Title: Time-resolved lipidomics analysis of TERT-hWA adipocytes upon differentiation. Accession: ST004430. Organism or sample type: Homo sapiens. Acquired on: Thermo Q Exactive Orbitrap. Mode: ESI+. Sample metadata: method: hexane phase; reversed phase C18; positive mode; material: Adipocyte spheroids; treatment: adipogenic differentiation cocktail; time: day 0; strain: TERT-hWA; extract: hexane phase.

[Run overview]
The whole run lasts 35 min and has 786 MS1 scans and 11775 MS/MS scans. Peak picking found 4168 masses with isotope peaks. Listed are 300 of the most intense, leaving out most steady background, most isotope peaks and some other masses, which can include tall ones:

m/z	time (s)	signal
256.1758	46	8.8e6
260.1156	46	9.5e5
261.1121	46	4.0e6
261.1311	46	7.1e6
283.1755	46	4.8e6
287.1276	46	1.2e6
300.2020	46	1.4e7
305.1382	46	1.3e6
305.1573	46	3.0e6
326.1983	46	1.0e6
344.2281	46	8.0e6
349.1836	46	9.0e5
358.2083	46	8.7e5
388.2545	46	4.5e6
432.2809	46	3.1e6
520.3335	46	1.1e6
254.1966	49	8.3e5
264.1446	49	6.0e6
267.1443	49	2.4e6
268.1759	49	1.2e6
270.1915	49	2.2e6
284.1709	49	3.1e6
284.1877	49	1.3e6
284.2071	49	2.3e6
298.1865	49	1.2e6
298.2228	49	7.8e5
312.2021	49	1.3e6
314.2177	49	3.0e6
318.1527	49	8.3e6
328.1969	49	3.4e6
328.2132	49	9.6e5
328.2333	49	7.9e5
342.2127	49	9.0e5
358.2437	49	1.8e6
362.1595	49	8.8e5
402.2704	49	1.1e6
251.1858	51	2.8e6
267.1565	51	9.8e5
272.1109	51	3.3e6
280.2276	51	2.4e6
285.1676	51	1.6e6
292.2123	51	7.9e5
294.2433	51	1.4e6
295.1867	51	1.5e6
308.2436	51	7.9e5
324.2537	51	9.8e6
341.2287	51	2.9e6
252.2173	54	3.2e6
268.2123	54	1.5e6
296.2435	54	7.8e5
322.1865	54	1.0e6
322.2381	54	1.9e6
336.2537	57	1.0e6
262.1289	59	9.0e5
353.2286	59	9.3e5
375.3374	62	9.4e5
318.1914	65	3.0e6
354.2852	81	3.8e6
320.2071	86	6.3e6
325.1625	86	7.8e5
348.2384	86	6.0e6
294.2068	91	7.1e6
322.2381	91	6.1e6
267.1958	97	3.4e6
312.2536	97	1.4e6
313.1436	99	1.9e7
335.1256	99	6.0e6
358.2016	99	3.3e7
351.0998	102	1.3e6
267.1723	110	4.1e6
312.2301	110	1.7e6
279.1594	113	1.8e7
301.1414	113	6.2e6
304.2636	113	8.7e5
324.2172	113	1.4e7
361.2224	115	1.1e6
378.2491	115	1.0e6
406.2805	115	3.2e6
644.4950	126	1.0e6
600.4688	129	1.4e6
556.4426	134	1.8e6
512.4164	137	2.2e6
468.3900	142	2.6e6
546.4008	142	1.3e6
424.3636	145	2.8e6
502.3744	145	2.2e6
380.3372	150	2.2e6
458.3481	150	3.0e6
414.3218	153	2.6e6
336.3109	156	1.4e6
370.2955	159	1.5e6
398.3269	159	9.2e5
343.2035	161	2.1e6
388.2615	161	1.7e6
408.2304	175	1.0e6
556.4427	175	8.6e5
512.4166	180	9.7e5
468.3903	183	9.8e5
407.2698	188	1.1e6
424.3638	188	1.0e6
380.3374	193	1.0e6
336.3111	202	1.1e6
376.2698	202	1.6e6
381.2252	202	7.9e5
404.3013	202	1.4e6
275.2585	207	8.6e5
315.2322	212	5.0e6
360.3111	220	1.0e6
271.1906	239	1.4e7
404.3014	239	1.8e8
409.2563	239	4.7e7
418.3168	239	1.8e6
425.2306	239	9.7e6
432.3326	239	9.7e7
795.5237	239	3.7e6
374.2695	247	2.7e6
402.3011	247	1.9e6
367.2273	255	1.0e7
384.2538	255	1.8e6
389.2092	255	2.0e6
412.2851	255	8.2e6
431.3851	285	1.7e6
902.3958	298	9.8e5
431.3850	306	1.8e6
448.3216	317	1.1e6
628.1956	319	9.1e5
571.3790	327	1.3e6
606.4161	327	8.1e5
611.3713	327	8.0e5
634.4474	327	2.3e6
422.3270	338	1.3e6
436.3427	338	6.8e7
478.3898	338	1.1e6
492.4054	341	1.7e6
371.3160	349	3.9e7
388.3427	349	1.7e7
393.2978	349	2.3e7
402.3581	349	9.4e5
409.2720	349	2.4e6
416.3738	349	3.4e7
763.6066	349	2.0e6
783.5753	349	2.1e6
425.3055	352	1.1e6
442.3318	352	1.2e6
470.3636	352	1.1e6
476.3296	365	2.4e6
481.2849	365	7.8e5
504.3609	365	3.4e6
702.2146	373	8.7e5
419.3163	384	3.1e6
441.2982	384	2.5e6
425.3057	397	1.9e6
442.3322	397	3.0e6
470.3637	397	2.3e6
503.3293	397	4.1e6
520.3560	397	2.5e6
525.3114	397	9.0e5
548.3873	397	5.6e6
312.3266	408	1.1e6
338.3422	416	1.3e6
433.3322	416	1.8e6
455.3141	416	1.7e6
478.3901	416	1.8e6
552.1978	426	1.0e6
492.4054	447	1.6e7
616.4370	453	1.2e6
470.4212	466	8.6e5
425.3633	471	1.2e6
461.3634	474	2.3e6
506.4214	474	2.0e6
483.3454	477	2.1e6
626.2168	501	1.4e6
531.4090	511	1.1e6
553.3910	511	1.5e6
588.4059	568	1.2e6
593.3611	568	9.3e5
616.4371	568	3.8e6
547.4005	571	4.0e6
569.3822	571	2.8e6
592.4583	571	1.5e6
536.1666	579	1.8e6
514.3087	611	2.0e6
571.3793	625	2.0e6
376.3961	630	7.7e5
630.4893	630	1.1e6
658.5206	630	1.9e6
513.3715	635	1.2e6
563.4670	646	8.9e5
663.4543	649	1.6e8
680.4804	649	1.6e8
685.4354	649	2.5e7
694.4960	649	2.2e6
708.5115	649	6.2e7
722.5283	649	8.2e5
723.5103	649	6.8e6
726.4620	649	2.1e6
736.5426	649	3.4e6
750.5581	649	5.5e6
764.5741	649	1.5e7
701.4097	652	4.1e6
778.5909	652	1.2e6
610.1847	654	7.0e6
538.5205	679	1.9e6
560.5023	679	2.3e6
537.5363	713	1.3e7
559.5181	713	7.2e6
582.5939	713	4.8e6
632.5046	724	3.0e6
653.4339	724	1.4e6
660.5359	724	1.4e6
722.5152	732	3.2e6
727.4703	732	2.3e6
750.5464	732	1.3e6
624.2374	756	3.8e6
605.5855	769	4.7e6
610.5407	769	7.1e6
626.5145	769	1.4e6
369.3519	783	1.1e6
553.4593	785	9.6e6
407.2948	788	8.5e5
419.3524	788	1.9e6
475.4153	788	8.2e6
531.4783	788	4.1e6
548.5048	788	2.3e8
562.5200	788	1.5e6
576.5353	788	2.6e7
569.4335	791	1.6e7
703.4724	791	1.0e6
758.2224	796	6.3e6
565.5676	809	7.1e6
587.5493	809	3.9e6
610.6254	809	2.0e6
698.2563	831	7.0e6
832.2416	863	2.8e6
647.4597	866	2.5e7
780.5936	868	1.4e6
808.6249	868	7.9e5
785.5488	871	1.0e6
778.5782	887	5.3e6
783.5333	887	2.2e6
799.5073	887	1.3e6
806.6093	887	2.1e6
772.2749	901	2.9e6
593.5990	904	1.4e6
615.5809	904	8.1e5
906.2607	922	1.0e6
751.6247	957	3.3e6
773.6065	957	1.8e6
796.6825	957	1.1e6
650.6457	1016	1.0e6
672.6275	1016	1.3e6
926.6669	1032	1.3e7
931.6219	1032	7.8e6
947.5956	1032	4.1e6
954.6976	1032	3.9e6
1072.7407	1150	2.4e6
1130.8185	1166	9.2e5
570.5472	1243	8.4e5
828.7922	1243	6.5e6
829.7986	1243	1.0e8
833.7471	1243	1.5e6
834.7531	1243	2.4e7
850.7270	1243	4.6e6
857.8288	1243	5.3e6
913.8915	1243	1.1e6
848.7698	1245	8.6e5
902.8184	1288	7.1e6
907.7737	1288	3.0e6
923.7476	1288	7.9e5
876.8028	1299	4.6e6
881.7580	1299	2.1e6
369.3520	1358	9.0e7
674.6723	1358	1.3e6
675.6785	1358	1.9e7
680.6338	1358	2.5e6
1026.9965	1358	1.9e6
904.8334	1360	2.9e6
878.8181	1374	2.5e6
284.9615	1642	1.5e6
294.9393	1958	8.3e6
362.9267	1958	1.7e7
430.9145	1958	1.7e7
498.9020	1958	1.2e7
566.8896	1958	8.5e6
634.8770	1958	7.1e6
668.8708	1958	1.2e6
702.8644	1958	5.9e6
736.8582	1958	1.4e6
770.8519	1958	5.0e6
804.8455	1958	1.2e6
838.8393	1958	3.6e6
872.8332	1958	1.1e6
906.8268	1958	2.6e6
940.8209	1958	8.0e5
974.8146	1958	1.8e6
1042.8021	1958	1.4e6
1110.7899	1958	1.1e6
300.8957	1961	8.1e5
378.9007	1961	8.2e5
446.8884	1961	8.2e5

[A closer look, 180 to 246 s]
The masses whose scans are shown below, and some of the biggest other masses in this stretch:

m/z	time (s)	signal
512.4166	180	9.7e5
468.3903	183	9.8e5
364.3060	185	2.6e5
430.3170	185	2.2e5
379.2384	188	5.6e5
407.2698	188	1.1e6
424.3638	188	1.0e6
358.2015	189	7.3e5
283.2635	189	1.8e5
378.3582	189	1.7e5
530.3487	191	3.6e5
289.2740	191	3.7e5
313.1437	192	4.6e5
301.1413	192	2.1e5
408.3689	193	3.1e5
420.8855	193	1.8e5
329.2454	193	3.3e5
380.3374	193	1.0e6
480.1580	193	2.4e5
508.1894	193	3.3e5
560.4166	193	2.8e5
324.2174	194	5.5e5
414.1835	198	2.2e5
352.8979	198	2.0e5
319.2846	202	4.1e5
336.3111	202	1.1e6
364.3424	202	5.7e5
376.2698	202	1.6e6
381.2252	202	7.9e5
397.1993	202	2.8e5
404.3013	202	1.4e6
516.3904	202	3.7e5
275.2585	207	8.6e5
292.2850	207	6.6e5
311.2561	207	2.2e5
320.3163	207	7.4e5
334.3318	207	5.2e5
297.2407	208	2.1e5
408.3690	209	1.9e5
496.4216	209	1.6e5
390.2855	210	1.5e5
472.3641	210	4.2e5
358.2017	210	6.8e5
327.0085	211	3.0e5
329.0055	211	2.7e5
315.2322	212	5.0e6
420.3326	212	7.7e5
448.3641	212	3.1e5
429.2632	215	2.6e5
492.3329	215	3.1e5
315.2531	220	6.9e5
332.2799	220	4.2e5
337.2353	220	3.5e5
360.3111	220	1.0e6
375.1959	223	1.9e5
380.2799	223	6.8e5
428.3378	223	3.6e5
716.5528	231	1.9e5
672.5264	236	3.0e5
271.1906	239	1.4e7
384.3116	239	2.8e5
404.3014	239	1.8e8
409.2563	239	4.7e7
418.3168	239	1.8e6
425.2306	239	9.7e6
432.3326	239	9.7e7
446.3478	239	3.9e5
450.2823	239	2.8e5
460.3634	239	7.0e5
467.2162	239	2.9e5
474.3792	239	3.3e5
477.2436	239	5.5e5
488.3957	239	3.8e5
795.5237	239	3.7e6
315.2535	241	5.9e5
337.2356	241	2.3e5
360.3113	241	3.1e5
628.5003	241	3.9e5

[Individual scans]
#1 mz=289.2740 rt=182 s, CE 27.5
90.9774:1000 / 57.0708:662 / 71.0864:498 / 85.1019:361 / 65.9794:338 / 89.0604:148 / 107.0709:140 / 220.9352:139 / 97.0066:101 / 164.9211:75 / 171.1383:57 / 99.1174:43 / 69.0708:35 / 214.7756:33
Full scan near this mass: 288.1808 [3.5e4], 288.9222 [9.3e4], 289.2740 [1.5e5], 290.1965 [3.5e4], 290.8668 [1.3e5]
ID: C17H37O3+; most likely C17H36O3 as [M+H]+. No structure assigned. Estimated probability 0.96. The spectrum may be mixed.
Peaks: 57.0708: C4H9+; 71.0864: C5H11+; 85.1019: C6H13+; 99.1174: C7H15+; 107.0709: C4H11O3+

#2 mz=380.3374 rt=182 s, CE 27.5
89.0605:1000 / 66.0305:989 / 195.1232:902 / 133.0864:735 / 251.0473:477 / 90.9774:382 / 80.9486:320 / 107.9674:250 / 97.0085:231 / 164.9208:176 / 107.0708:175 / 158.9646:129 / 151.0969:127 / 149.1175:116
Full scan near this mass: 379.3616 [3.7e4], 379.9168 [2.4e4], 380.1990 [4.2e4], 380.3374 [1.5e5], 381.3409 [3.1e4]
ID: The ion is C20H46NO5+. A better scan would help confirm this.

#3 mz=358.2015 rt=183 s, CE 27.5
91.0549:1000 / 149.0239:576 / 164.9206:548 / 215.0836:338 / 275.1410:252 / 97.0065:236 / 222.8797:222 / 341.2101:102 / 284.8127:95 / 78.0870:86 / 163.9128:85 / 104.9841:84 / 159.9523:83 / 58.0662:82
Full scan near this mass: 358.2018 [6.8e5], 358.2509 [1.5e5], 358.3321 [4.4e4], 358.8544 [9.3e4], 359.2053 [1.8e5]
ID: Tentative composition C21H28NO4+. This spectrum alone may not be enough to confirm it.

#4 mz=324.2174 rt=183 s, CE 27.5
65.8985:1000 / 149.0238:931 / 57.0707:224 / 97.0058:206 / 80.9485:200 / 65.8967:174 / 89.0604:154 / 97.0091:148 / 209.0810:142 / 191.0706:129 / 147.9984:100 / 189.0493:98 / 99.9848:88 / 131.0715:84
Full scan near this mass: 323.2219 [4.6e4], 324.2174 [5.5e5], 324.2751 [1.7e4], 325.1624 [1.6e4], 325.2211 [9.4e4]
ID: The ion is C18H30NO4+. A better scan would help confirm this.

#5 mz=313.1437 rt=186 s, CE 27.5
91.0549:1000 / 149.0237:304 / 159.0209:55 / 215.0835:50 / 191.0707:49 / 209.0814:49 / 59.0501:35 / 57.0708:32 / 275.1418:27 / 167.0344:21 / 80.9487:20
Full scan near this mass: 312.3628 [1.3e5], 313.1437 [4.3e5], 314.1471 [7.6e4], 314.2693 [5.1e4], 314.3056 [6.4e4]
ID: [M+H]+ of C19H20O4; probably Benzyl butyl phthalate, CCCCOC(=O)c1ccccc1C(=O)OCc1ccccc1 or a near isomer. Estimated probability 0.83. Likely class: Benzene and substituted derivatives.
Peaks: 91.0549: C7H7+; 149.0237: C8H5O3+; 191.0707: C11H11O3+; 209.0814: C11H13O4+

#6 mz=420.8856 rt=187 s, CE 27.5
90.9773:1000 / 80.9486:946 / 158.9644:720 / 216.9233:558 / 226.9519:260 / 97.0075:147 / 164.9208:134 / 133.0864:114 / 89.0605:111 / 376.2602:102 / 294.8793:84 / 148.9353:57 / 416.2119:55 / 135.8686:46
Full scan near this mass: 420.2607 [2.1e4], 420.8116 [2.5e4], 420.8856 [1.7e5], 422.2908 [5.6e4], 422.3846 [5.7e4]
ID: Likely inorganic or metal-containing ion. Estimated probability 0.80.

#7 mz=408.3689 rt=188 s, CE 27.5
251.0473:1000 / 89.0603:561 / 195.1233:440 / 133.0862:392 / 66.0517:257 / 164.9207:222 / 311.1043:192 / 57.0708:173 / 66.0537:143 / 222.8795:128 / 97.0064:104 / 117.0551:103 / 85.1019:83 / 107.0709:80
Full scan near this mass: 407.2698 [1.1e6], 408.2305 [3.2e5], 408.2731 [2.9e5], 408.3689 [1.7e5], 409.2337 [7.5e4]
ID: Tentative composition C22H50NO5+. Much of the strong signal is not assigned to this ion. The spectrum may be mixed.

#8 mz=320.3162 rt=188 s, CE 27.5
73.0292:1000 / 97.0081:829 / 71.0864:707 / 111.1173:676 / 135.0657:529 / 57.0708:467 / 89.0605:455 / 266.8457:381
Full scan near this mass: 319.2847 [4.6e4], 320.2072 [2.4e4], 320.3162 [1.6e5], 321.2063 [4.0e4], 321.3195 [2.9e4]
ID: Tentatively 2-(2-tetradecoxyethoxy)ethanol, CCCCCCCCCCCCCCOCCOCCO or a related isomer (C18H38O3, [M+NH4]+). A better scan would help confirm this. Estimated probability 0.50.
Peaks: 57.0708: C4H9+; 71.0864: C5H11+; 73.0292: C3H5O2+; 111.1173: C8H15+

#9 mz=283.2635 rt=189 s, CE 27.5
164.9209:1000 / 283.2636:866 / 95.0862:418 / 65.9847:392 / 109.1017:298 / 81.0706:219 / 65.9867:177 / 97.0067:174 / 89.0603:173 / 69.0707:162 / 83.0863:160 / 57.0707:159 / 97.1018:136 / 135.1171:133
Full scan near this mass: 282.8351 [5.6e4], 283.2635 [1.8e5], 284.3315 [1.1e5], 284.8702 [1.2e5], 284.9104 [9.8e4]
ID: C18H35O2+; most likely C18H34O2 as [M+H]+. No structure assigned. Estimated probability 0.90.
Peaks: 57.0707: C4H9+; 69.0707: C5H9+; 81.0706: C6H9+; 83.0863: C6H11+; 95.0862: C7H11+; 97.1018: C7H13+; 109.1017: C8H13+; 135.1171: C10H15+; 283.2636: C18H35O2+ (precursor)

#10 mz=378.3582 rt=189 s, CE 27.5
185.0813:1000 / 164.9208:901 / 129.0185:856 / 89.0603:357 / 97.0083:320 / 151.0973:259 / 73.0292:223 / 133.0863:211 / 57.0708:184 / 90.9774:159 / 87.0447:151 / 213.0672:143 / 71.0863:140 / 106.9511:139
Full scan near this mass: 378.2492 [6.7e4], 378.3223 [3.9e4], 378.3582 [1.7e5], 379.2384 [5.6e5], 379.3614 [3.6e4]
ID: Tentative composition C21H48NO4+. The spectrum may be mixed.

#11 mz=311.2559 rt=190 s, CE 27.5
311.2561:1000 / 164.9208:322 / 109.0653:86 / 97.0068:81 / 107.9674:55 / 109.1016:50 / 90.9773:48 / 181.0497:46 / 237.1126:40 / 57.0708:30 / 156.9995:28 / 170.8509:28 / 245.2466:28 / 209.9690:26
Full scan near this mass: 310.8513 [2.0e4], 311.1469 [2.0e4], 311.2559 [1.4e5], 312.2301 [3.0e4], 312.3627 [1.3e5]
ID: The ion is C17H36NaO3+. Another ion of the same compound would help confirm this.

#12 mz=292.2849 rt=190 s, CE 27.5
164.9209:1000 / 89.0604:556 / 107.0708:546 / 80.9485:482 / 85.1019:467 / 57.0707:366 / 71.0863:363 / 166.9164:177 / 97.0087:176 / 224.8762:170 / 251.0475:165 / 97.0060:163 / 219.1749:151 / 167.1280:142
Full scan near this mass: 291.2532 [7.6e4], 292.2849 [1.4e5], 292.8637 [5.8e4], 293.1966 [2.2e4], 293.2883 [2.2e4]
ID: C16H38NO3+; most likely C16H34O3 as [M+NH4]+. No structure assigned. Much of the strong signal is not assigned to this ion.

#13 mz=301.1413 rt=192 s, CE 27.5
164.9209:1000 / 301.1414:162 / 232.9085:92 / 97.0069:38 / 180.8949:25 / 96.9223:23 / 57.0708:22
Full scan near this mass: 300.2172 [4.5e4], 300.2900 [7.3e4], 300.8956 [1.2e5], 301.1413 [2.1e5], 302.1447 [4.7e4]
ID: The ion is C16H22NaO4+. Another ion of the same compound would help confirm this. Much of the strong signal is not assigned to this ion. The spectrum may be mixed.

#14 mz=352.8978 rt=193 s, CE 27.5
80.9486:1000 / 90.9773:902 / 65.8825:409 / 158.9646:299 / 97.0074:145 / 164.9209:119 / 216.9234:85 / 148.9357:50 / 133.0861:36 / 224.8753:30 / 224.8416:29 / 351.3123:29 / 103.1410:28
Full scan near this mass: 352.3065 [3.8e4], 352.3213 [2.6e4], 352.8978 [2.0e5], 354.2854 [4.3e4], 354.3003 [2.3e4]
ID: Likely inorganic or metal-containing ion. Estimated probability 0.80.

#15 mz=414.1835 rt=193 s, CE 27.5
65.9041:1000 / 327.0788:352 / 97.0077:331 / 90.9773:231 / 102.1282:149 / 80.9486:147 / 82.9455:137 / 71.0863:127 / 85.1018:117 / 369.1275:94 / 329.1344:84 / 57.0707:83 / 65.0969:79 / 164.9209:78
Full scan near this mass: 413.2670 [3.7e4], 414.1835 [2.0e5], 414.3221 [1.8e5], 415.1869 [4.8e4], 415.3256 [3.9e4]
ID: Low-mass fragments fit 102.1282 C6H16N+, 85.1018 C6H13+. The spectrum may be mixed.

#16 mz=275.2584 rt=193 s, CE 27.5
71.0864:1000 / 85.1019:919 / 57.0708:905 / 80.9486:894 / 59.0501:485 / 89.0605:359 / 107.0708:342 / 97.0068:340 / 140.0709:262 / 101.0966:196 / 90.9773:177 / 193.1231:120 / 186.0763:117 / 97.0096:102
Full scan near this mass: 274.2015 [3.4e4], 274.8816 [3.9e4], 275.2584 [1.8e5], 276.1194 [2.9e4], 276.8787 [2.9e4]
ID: Elutes with scan 12, and together they fit one molecule, C16H34O3, as [M+NH4]+ there and [M+H]+ here. Tentatively 2-(2-dodecoxyethoxy)ethanol, CCCCCCCCCCCCOCCOCCO or a related isomer (C16H34O3, [M+H]+). Estimated probability 0.60. Likely class: Organooxygen compounds.
Peaks: 57.0708: C4H9+; 59.0501: C3H7O+; 71.0864: C5H11+; 85.1019: C6H13+; 101.0966: C6H13O+; 107.0708: C4H11O3+

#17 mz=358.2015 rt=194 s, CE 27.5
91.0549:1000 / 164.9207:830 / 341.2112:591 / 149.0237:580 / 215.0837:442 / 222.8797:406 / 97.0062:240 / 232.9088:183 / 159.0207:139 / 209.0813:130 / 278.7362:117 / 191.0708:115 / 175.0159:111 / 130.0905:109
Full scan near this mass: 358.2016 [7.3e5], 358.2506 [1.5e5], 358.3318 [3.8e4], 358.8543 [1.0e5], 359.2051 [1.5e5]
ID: Tentative composition C21H28NO4+. This spectrum alone may not be enough to confirm it. Much of the strong signal is not assigned to this ion.

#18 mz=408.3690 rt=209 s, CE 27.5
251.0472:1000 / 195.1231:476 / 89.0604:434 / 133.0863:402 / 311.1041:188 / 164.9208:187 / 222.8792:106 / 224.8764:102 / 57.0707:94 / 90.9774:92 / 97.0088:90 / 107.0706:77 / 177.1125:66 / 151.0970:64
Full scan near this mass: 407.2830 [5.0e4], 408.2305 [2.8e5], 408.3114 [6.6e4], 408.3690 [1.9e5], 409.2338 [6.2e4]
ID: Tentative composition C22H50NO5+. Much of the strong signal is not assigned to this ion. The spectrum may be mixed.

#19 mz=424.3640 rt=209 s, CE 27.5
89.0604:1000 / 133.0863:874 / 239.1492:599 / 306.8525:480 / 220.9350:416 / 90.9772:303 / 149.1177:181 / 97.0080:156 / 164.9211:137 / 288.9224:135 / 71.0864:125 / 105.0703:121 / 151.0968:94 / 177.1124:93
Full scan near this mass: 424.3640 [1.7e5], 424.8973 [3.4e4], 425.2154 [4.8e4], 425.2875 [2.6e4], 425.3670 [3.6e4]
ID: Tentatively Laureth-5, CCCCCCCCCCCCOCCOCCOCCOCCOCCO or a related isomer (C22H46O6, [M+NH4]+). Estimated probability 0.59. Likely class: Organooxygen compounds.
Peaks: 71.0864: C5H11+; 105.0703: C8H9+; 149.1177: C7H17O3+; 151.0968: C6H15O4+; 239.1492: C10H23O6+

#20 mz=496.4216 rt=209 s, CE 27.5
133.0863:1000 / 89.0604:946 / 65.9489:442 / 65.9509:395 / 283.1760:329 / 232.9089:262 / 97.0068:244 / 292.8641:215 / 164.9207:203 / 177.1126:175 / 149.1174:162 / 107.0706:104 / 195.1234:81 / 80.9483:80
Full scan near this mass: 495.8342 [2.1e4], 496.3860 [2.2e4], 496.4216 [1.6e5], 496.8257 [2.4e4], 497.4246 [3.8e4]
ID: C26H58NO7+; most likely C26H54O7 as [M+NH4]+. No structure assigned. Estimated probability 0.90.
Peaks: 107.0706: C4H11O3+; 149.1174: C7H17O3+; 195.1234: C8H19O5+; 283.1760: C12H27O7+

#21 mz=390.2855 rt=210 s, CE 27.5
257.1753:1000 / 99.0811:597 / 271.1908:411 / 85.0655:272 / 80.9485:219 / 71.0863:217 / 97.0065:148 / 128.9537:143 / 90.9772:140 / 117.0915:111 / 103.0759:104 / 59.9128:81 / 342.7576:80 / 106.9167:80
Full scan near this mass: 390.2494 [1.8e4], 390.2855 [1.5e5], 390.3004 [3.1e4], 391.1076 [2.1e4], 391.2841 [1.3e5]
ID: C20H40NO6+; most likely C20H36O6 as [M+NH4]+. No structure assigned. Estimated probability 0.98. Likely class: Glycerolipids.
Peaks: 71.0863: C5H11+; 85.0655: C5H9O+; 99.0811: C6H11O+; 103.0759: C5H11O2+; 117.0915: C6H13O2+; 257.1753: C14H25O4+; 271.1908: C15H27O4+
Chance of each structure for C20H36O6 [M+NH4]+: CCCCCC(=O)OCC(COC(=O)CCCC)OC(=O)CCCCC (in silico): 5%; CCCCCC(=O)OCC(COC(=O)CCCCC)OC(=O)CCCC (in silico): 5%; something else: 90%

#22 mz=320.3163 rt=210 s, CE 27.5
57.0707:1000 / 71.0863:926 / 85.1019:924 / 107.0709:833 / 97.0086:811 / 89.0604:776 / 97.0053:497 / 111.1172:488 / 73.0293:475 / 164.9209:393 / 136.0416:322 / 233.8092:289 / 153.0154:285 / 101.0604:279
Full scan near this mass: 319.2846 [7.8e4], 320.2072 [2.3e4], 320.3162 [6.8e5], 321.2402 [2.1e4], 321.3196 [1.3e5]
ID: Tentatively 2-(2-tetradecoxyethoxy)ethanol, CCCCCCCCCCCCCCOCCOCCO or a related isomer (C18H38O3, [M+NH4]+). Estimated probability 0.52.
Peaks: 57.0707: C4H9+; 71.0863: C5H11+; 73.0293: C3H5O2+; 85.1019: C6H13+; 101.0604: C5H9O2+; 107.0709: C4H11O3+; 111.1172: C8H15+

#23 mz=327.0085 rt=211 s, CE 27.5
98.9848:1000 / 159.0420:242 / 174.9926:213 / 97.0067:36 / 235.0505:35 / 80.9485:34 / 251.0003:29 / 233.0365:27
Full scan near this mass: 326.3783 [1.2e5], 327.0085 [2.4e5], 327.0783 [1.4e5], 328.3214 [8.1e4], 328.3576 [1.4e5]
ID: Tentative composition C9H19Cl3O4P+. The spectrum may be mixed.

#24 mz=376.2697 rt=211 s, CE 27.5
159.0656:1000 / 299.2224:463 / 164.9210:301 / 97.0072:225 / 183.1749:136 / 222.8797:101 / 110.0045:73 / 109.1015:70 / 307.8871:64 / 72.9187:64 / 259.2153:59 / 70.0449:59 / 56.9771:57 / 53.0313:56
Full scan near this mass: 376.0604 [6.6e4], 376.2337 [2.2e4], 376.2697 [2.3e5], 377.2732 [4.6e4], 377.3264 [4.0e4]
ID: C19H38NO6+; most likely C19H34O6 as [M+NH4]+. No structure assigned. Estimated probability 0.93. Likely class: Glycerolipids. A better scan would help confirm this.
Peaks: 109.1015: C8H13+; 159.0656: C7H11O4+; 183.1749: C12H23O+; 299.2224: C17H31O4+ loss of C2H7NO2

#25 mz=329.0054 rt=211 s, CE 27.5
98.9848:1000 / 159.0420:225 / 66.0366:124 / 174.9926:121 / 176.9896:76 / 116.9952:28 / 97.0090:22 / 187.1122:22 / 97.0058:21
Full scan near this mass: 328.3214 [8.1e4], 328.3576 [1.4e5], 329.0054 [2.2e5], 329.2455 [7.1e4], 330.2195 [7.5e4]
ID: Tentative composition C9H19Cl3O4P+. What was isolated is the M+2 isotope of that ion.

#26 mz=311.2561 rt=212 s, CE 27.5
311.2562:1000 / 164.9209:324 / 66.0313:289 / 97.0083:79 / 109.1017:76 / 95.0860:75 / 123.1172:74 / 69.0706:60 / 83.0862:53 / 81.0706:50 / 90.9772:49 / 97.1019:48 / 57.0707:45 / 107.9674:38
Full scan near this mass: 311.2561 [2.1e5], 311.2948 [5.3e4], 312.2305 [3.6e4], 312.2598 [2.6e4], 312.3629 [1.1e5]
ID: The ion is C17H36NaO3+. Another ion of the same compound would help confirm this.

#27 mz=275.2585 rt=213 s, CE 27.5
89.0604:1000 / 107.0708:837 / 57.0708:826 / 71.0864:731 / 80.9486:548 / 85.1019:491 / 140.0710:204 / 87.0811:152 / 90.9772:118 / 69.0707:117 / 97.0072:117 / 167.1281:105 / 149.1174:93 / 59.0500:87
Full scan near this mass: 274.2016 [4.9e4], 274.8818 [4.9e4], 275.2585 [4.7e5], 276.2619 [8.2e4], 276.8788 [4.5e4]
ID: This mass peaks at the same time as that of scan 12, and the two masses fit one molecule, C16H34O3, as [M+NH4]+ there and [M+H]+ here. [M+H]+ of C16H34O3; probably 2-(2-dodecoxyethoxy)ethanol, CCCCCCCCCCCCOCCOCCO or a near isomer. Estimated probability 0.74.
Peaks: 57.0708: C4H9+; 59.0500: C3H7O+; 69.0707: C5H9+; 71.0864: C5H11+; 85.1019: C6H13+; 87.0811: C5H11O+; 107.0708: C4H11O3+; 149.1174: C7H17O3+

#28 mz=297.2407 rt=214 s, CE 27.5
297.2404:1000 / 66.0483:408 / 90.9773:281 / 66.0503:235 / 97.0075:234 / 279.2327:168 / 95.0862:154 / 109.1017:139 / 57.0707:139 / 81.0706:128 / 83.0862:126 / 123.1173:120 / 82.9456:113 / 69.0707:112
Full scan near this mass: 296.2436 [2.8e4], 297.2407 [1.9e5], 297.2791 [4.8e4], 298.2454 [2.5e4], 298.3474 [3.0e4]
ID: The ion is C16H34NaO3+. Another ion of the same compound would help confirm this.

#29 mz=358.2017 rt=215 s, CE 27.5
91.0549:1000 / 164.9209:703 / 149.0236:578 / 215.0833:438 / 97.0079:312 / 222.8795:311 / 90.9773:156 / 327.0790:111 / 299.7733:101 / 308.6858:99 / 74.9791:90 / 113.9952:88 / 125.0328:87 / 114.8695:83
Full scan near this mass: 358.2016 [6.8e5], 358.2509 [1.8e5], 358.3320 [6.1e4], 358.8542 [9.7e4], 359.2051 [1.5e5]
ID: Tentative composition C21H28NO4+. This spectrum alone may not be enough to confirm it. Much of the strong signal is not assigned to this ion.

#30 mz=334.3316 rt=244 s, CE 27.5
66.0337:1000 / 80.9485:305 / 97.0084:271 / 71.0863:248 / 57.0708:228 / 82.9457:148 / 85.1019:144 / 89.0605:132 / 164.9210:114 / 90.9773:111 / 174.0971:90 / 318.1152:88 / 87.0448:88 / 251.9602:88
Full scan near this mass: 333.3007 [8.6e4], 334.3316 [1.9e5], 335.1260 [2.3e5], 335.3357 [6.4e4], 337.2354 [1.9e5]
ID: Low-mass fragments fit 85.1019 C6H13+, 66.0337 C4H4N+.

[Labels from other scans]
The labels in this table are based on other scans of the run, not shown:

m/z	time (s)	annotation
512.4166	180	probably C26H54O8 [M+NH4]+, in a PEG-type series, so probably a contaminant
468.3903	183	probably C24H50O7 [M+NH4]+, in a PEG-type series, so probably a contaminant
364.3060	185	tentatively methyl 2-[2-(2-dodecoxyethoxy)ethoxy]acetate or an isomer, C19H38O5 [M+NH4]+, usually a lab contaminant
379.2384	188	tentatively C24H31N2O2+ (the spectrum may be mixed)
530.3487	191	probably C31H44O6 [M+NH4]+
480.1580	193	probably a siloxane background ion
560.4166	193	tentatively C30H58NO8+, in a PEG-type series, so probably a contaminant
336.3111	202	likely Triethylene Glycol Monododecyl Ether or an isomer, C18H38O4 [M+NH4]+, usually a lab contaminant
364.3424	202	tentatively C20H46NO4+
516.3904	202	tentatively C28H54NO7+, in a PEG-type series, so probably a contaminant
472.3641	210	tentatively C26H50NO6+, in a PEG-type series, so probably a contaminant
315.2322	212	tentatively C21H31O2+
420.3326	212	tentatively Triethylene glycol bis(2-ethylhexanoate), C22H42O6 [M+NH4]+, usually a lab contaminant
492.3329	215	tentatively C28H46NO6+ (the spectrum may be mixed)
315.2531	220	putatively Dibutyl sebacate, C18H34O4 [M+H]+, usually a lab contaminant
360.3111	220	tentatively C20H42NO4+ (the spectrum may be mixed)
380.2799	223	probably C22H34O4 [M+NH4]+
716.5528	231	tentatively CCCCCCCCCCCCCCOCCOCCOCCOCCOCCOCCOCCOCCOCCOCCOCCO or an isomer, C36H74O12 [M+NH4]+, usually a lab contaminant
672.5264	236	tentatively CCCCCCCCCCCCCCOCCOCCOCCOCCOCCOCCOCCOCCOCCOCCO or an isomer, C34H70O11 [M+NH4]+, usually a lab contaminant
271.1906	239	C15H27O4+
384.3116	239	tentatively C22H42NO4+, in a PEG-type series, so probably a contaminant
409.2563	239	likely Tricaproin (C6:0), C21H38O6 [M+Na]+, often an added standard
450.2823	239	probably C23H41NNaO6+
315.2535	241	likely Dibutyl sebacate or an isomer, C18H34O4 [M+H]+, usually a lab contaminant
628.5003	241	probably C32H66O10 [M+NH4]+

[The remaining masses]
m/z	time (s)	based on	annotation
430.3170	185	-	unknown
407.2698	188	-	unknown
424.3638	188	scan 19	tentatively Laureth-5 or an isomer, C22H46O6 [M+NH4]+, usually a lab contaminant
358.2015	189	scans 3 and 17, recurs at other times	tentatively C21H28NO4+ (perhaps background, or a peak's tail)
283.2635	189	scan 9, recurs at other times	probably C18H34O2 [M+H]+ (perhaps background, or a peak's tail)
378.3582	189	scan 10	tentatively C21H48NO4+ (the spectrum may be mixed)
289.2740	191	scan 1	probably C17H36O3 [M+H]+ (the spectrum may be mixed)
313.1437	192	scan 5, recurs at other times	likely Benzyl butyl phthalate or an isomer, C19H20O4 [M+H]+, usually a lab contaminant (perhaps background, or a peak's tail)
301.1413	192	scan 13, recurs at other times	probably C16H22NaO4+ (the spectrum may be mixed) (perhaps background, or a peak's tail)
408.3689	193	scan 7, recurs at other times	tentatively C22H50NO5+ (the spectrum may be mixed) (perhaps background, or a peak's tail)
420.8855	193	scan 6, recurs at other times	probably an inorganic or metal-containing ion (perhaps background, or a peak's tail)
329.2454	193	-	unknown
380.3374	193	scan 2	probably C20H46NO5+, in a PEG-type series, so probably a contaminant
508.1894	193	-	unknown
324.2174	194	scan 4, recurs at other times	probably C18H30NO4+ (perhaps background, or a peak's tail)
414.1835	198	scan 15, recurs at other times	unknown (perhaps background, or a peak's tail)
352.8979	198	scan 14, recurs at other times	probably an inorganic or metal-containing ion (perhaps background, or a peak's tail)
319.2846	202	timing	probably [M+H]+ of the molecule that gives 336.3111 (likely Triethylene Glycol Monododecyl Ether or an isomer), usually a lab contaminant
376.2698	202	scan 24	probably C19H34O6 [M+NH4]+
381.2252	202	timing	probably [M+Na]+ of the molecule that gives 376.2698 (C19H34O6)
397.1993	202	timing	probably [M+K]+ of the molecule that gives 376.2698 (C19H34O6)
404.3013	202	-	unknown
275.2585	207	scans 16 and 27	likely 2-(2-dodecoxyethoxy)ethanol or an isomer, C16H34O3 [M+H]+, usually a lab contaminant
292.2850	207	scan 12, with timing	probably [M+NH4]+ of the molecule that gives 275.2585 (likely 2-(2-dodecoxyethoxy)ethanol or an isomer), usually a lab contaminant
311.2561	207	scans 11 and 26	probably C17H36NaO3+
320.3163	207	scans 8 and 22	tentatively 2-(2-tetradecoxyethoxy)ethanol or an isomer, C18H38O3 [M+NH4]+, usually a lab contaminant
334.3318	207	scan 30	unknown
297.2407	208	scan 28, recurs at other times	probably C16H34NaO3+ (perhaps background, or a peak's tail)
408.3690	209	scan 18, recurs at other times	tentatively C22H50NO5+ (the spectrum may be mixed) (perhaps background, or a peak's tail)
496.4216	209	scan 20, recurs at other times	probably C26H54O7 [M+NH4]+ (perhaps background, or a peak's tail)
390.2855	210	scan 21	probably C20H36O6 [M+NH4]+
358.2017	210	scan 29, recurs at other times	tentatively C21H28NO4+ (the spectrum may be mixed) (perhaps background, or a peak's tail)
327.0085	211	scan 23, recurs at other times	tentatively C9H19Cl3O4P+ (the spectrum may be mixed) (perhaps background, or a peak's tail)
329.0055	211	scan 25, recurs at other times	perhaps an isotope peak of C9H19Cl3O4P+ (perhaps background, or a peak's tail)
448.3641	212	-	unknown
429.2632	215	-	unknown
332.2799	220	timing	probably [M+NH4]+ of the molecule that gives 315.2531 (putatively Dibutyl sebacate), usually a lab contaminant
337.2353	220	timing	probably [M+Na]+ of the molecule that gives 315.2531 (putatively Dibutyl sebacate), usually a lab contaminant
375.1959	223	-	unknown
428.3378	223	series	probably a PEG-type polymer or detergent, in a series with steps of C2H4O
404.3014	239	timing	probably [M+NH4]+ of the molecule that gives 409.2563 (likely Tricaproin (C6:0)), often an added standard
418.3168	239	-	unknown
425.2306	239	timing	probably [M+K]+ of the molecule that gives 409.2563 (likely Tricaproin (C6:0)), often an added standard
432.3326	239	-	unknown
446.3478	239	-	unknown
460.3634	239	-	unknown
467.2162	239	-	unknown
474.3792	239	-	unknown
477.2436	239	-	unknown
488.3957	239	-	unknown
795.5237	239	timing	probably [2M+Na]+ of the molecule that gives 409.2563 (likely Tricaproin (C6:0)), often an added standard
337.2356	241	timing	probably [M+Na]+ of the molecule that gives 315.2535 (likely Dibutyl sebacate or an isomer), usually a lab contaminant
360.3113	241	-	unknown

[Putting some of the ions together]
- At 202 s, 2 masses probably come from one molecule, likely Triethylene Glycol Monododecyl Ether or an isomer (C18H38O4), usually a lab contaminant: 336.3111 [M+NH4]+ and 319.2846 [M+H]+.
- At 202 s, 3 masses probably come from one molecule, C19H34O6: 376.2698 [M+NH4]+, 381.2252 [M+Na]+ and 397.1993 [M+K]+.
- At 207 s, 2 masses probably come from one molecule, likely 2-(2-dodecoxyethoxy)ethanol or an isomer (C16H34O3), usually a lab contaminant: 275.2585 [M+H]+ and 292.2850 [M+NH4]+.
- At 220 s, 3 masses probably come from one molecule, putatively Dibutyl sebacate (C18H34O4), usually a lab contaminant: 315.2531 [M+H]+, 337.2353 [M+Na]+ and 332.2799 [M+NH4]+.
- At 239 s, 4 masses probably come from one molecule, likely Tricaproin (C6:0) (C21H38O6), often an added standard: 409.2563 [M+Na]+, 404.3014 [M+NH4]+, 425.2306 [M+K]+ and 795.5237 [2M+Na]+.
- At 241 s, 2 masses probably come from one molecule, likely Dibutyl sebacate or an isomer (C18H34O4), usually a lab contaminant: 315.2535 [M+H]+ and 337.2356 [M+Na]+.